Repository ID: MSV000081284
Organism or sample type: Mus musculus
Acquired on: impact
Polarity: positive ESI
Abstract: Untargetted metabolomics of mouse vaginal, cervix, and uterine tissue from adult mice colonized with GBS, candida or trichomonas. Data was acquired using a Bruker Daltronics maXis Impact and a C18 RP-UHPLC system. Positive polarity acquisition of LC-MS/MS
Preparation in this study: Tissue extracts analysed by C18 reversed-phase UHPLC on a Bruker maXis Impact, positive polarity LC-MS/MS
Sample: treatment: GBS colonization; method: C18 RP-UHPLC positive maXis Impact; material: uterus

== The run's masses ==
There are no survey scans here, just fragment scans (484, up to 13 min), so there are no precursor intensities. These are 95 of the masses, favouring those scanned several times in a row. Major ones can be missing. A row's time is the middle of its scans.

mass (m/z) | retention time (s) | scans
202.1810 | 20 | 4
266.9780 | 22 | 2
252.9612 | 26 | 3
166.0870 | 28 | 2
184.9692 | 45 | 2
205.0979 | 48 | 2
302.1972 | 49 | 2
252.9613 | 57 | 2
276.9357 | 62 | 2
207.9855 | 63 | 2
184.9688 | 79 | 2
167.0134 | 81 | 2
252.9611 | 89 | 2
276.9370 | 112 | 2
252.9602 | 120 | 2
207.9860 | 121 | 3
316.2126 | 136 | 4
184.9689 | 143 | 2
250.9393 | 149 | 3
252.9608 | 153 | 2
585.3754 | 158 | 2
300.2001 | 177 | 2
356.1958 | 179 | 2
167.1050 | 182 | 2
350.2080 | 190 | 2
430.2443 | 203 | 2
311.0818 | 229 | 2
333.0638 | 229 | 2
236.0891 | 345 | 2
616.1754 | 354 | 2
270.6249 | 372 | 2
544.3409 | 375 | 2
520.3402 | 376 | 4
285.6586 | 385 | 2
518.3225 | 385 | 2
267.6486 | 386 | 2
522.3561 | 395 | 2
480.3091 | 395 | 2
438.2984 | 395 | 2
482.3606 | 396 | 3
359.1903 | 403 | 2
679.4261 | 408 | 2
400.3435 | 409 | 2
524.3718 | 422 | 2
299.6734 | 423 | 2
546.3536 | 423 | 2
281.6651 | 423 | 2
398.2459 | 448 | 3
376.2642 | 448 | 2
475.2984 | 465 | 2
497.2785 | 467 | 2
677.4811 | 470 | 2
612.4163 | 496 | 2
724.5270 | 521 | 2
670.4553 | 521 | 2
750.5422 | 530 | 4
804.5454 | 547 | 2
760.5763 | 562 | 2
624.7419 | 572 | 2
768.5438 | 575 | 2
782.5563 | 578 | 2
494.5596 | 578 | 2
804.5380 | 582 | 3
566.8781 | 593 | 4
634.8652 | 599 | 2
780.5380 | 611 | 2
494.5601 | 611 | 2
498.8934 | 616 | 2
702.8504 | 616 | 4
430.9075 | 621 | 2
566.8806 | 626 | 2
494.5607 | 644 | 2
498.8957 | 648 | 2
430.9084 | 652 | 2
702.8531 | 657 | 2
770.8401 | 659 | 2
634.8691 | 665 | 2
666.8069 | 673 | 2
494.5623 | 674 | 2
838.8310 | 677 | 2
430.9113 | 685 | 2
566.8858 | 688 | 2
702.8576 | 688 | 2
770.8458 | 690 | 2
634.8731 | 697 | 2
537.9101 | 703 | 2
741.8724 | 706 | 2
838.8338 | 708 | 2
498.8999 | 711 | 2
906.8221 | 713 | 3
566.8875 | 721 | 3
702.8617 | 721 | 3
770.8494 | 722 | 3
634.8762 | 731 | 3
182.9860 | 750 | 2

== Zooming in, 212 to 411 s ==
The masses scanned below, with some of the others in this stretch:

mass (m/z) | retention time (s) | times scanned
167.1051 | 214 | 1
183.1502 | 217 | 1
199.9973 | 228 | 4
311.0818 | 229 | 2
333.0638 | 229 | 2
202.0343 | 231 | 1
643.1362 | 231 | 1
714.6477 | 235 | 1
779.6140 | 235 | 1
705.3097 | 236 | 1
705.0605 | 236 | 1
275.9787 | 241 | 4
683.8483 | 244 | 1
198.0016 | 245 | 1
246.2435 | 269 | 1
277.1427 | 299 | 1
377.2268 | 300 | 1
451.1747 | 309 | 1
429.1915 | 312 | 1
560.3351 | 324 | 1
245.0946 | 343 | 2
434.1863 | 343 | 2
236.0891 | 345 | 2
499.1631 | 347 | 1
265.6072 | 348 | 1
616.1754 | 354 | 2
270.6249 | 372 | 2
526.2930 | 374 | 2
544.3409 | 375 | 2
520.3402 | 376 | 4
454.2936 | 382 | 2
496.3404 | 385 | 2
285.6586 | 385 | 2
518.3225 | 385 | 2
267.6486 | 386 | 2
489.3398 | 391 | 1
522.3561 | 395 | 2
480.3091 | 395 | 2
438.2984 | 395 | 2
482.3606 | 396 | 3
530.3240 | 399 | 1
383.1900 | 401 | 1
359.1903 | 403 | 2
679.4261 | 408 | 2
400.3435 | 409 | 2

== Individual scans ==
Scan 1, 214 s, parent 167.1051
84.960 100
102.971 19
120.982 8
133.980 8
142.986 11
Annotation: Likely inorganic or metal-containing ion. (p = 0.80)

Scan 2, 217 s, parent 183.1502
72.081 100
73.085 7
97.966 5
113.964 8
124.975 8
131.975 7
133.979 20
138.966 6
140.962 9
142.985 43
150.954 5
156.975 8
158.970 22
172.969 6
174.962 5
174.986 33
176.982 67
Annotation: Tentative composition C10H19N2O+. Some main peaks are unassigned, so the spectrum may be mixed.

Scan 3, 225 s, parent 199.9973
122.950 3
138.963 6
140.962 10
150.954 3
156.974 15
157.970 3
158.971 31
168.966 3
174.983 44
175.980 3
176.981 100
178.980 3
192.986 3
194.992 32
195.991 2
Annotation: Likely inorganic or metal-containing ion. (p = 0.80)

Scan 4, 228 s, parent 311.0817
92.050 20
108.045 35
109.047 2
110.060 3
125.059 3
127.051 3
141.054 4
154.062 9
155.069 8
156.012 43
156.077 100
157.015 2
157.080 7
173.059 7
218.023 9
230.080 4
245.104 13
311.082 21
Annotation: [M+H]+ of C12H14N4O4S, probably Sulfadimethoxine, COc1cc(NS(=O)(=O)c2ccc(N)cc2)nc(OC)n1. (p = 0.79).
Fragment ions: 311.082 precursor | 245.104 C12H13N4O2+ | 218.023 C6H8N3O4S+ (*S(=O)(=O)Nc1cc(OC)nc(OC)n1) | 156.077 C6H10N3O2+ (*Nc1cc(OC)nc(OC)n1) | 156.012 C6H6NO2S+ (*S(=O)(=O)c1ccc(N)cc1) | 154.062 C6H8N3O2+ (*Nc1cc(OC)nc(OC)n1) | 108.045 C6H6NO+ | 92.050 C6H6N+ (*c1ccc(N)cc1)
Possible structures for C12H14N4O4S [M+H]+ (probability): Sulfadimethoxine, COc1cc(NS(=O)(=O)c2ccc(N)cc2)nc(OC)n1: 0.79 | sulphamoprine, COc1cc(OC)nc(NS(=O)(=O)c2ccc(N)cc2)n1: 0.09 | Sulfadoxine, COc1ncnc(NS(=O)(=O)c2ccc(N)cc2)c1OC: 0.05 | none of these: 0.07

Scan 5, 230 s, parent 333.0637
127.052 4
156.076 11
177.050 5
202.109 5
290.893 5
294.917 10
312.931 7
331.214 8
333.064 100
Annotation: Appears at about the same time as scan 4, and the two masses fit one molecule, C12H14N4O4S, as [M+H]+ there and [M+Na]+ here. The ion is then C12H14N4NaO4S+.

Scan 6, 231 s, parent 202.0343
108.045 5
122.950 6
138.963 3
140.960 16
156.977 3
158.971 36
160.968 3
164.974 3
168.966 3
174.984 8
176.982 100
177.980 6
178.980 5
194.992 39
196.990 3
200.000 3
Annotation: Likely inorganic or metal-containing ion. (p = 0.80)

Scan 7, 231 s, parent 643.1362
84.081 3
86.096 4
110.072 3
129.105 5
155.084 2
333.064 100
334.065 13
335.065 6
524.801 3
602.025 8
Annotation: Elutes with scan 4, and the two masses fit one molecule, C12H14N4O4S, as [M+H]+ there and [2M+Na]+ here. That would make the ion C24H28N8NaO8S2+.
Fragment ions: 86.096 C5H12N+

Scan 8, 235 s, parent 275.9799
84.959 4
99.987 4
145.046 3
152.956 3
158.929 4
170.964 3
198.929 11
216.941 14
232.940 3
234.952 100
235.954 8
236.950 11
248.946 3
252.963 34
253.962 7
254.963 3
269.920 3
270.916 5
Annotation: Likely inorganic or metal-containing ion. (p = 0.80)

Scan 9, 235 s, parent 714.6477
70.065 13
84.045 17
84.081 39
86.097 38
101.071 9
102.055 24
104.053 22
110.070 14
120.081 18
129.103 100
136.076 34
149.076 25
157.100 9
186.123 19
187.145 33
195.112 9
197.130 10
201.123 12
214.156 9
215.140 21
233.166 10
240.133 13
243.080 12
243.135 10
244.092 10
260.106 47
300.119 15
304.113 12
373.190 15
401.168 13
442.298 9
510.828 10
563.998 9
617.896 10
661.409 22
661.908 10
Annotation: Small ions: 136.076 C8H10NO+, 129.103 C6H13N2O+, 120.081 C8H10N+, 102.055 C4H8NO2+, 101.071 C4H9N2O+, 86.097 C5H12N+, 84.081 C5H10N+, 84.045 C4H6NO+, 70.065 C4H8N+.

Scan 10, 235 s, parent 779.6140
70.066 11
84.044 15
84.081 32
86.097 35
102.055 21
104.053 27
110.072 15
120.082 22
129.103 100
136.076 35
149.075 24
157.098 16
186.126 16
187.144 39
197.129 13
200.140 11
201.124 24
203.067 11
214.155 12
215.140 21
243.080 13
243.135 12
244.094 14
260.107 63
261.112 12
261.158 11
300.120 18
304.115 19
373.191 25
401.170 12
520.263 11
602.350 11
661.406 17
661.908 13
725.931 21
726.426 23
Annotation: Small ions: 157.098 C7H13N2O2+, 136.076 C8H10NO+, 129.103 C6H13N2O+, 120.082 C8H10N+, 110.072 C5H8N3+, 102.055 C4H8NO2+, 86.097 C5H12N+, 84.081 C5H10N+, 84.044 C4H6NO+.

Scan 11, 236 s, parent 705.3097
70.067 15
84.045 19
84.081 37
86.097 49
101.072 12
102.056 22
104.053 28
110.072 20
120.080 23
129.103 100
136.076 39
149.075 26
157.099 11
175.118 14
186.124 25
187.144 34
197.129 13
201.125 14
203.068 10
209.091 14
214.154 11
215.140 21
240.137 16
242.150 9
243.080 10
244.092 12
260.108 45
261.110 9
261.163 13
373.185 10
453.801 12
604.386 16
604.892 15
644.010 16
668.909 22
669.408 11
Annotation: Small ions: 129.103 C6H13N2O+, 110.072 C5H8N3+, 102.056 C4H8NO2+, 101.072 C4H9N2O+, 86.097 C5H12N+, 84.081 C5H10N+.

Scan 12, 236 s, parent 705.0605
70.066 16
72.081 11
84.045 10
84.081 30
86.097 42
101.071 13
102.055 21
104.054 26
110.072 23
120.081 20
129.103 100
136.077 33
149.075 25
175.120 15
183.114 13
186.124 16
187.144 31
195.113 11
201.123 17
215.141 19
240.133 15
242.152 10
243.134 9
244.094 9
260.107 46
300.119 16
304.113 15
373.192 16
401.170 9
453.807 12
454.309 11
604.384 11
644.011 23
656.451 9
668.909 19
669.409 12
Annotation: Small ions: 129.103 C6H13N2O+, 120.081 C8H10N+, 102.055 C4H8NO2+, 101.071 C4H9N2O+, 84.081 C5H10N+, 84.045 C4H6NO+, 72.081 C4H10N+, 70.066 C4H8N+.

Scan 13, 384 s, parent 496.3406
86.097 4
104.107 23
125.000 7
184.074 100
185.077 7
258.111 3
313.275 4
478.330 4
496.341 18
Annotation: Level 3: LPC 16:0 | C24H50NO7P | [M+H]+.
Fragment ions: 496.341 precursor | 313.275 C19H37O3+ | 184.074 C5H15NO4P+ | 125.000 C2H6O4P+ | 104.107 C5H14NO+ | 86.097 C5H12N+

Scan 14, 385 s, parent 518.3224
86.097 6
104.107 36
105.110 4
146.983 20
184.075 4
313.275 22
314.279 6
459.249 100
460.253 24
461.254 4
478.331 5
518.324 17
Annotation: Elutes with scan 13, and together they fit one molecule, C24H50NO7P, as [M+H]+ there and [M+Na]+ here. C24H50NO7P, [M+Na]+: LPC 16:0 or an isomer (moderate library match). The spectrum gives chain length, not branching or attachment site.
Fragment ions: 459.249 C21H41NaO7P+ | 313.275 C19H37O3+ | 146.983 C2H5NaO4P+ | 104.107 C5H14NO+ | 86.097 C5H12N+

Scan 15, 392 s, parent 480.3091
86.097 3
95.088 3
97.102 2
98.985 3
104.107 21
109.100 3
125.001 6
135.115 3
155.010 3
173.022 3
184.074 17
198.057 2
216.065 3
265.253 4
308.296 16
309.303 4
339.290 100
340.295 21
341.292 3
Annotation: Composition C23H47NO7P+; not identified further. (p = 1.00). Likely class: Glycerophospholipids.
Fragment ions: 339.290 C21H39O3+ | 308.296 C20H38NO+ | 265.253 C18H33O+ | 184.074 C5H15NO4P+ | 125.001 C2H6O4P+ | 104.107 C5H14NO+

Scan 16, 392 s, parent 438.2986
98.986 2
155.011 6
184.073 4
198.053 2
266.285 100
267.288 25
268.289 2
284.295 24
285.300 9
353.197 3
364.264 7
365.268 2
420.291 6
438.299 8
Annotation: Level 3: C21H44NO6P | [M+H]+ | LPE O-16:1 or isomer.
Fragment ions: 438.299 precursor | 284.295 C18H38NO+ | 266.285 C18H36N+ | 198.053 C5H13NO5P+ | 155.011 C3H8O5P+

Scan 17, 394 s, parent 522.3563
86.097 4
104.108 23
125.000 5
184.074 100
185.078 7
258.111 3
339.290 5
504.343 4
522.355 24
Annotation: Lipid: LPC 18:1 (C26H52NO7P, [M+H]+).
Fragment ions: 522.355 precursor | 339.290 C21H39O3+ | 184.074 C5H15NO4P+ | 125.000 C2H6O4P+ | 104.108 C5H14NO+

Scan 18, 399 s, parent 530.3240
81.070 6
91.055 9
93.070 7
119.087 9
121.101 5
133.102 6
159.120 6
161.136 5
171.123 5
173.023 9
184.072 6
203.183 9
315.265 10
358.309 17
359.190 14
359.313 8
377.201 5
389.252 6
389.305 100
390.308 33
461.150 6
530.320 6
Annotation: Composition C27H49NO7P+; not identified further. (p = 1.00).
Fragment ions: 530.320 precursor | 389.305 C25H41O3+ | 133.102 C10H13+ | 121.101 C9H13+ | 93.070 C7H9+ | 91.055 C7H7+ | 81.070 C6H9+

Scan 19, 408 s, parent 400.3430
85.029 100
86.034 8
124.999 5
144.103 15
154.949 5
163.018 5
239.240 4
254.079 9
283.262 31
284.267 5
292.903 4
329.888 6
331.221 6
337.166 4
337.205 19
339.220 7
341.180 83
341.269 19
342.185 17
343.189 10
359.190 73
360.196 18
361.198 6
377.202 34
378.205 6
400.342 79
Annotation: Lipid: CAR 16:0 (C23H45NO4, [M+H]+).
Fragment ions: 400.342 precursor | 341.269 C20H37O4+ | 144.103 C7H14NO2+ | 85.029 C4H5O2+

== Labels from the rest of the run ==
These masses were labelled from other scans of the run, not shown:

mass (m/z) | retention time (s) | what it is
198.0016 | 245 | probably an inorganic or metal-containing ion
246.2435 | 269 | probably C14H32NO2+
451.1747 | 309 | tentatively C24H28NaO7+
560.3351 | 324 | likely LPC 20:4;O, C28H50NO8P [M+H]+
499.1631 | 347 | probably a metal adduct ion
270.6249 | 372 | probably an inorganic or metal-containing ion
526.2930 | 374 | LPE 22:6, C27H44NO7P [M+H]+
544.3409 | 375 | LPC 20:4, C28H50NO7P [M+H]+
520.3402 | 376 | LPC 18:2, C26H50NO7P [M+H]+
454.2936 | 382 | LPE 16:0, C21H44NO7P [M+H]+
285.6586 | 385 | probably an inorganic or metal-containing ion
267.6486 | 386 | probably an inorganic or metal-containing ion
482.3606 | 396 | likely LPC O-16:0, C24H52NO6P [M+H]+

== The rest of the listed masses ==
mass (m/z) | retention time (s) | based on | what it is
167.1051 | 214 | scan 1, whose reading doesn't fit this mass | unlabelled
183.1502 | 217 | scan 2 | tentatively C10H19N2O+ (the spectrum may be mixed)
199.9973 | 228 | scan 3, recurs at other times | probably an inorganic or metal-containing ion (perhaps background, or a peak's tail)
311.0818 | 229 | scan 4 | likely Sulfadimethoxine, C12H14N4O4S [M+H]+, often an added standard
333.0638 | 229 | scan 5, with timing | probably [M+Na]+ of the molecule that gives 311.0818 (likely Sulfadimethoxine), often an added standard
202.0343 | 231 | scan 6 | probably an inorganic or metal-containing ion
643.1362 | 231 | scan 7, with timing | probably [2M+Na]+ of the molecule that gives 311.0818 (likely Sulfadimethoxine), often an added standard
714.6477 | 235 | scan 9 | unlabelled
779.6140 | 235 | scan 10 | unlabelled
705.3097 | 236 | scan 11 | unlabelled
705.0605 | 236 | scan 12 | unlabelled
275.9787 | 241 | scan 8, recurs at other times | probably an inorganic or metal-containing ion (perhaps background, or a peak's tail)
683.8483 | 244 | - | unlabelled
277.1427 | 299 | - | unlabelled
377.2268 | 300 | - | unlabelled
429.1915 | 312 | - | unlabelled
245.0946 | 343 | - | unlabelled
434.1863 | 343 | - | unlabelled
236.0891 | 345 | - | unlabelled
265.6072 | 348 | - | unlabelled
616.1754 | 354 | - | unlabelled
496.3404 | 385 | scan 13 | LPC 16:0, C24H50NO7P [M+H]+
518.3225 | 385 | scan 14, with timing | probably [M+Na]+ of the molecule that gives 496.3404 (LPC 16:0)
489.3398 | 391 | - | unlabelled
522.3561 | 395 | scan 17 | LPC 18:1, C26H52NO7P [M+H]+
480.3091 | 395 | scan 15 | C23H47NO7P+
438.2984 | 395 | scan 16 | tentatively LPE O-16:1 or an isomer, C21H44NO6P [M+H]+
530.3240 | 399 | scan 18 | C27H49NO7P+
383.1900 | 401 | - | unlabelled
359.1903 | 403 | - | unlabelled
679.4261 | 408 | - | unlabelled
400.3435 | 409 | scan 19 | CAR 16:0, C23H45NO4 [M+H]+

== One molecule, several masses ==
- At 229 s, 3 masses probably come from one molecule, likely Sulfadimethoxine (C12H14N4O4S), often an added standard: 311.0818 [M+H]+, 333.0638 [M+Na]+ and 643.1362 [2M+Na]+.
- At 385 s, 2 masses probably come from one molecule, LPC 16:0 (C24H50NO7P): 496.3404 [M+H]+ and 518.3225 [M+Na]+.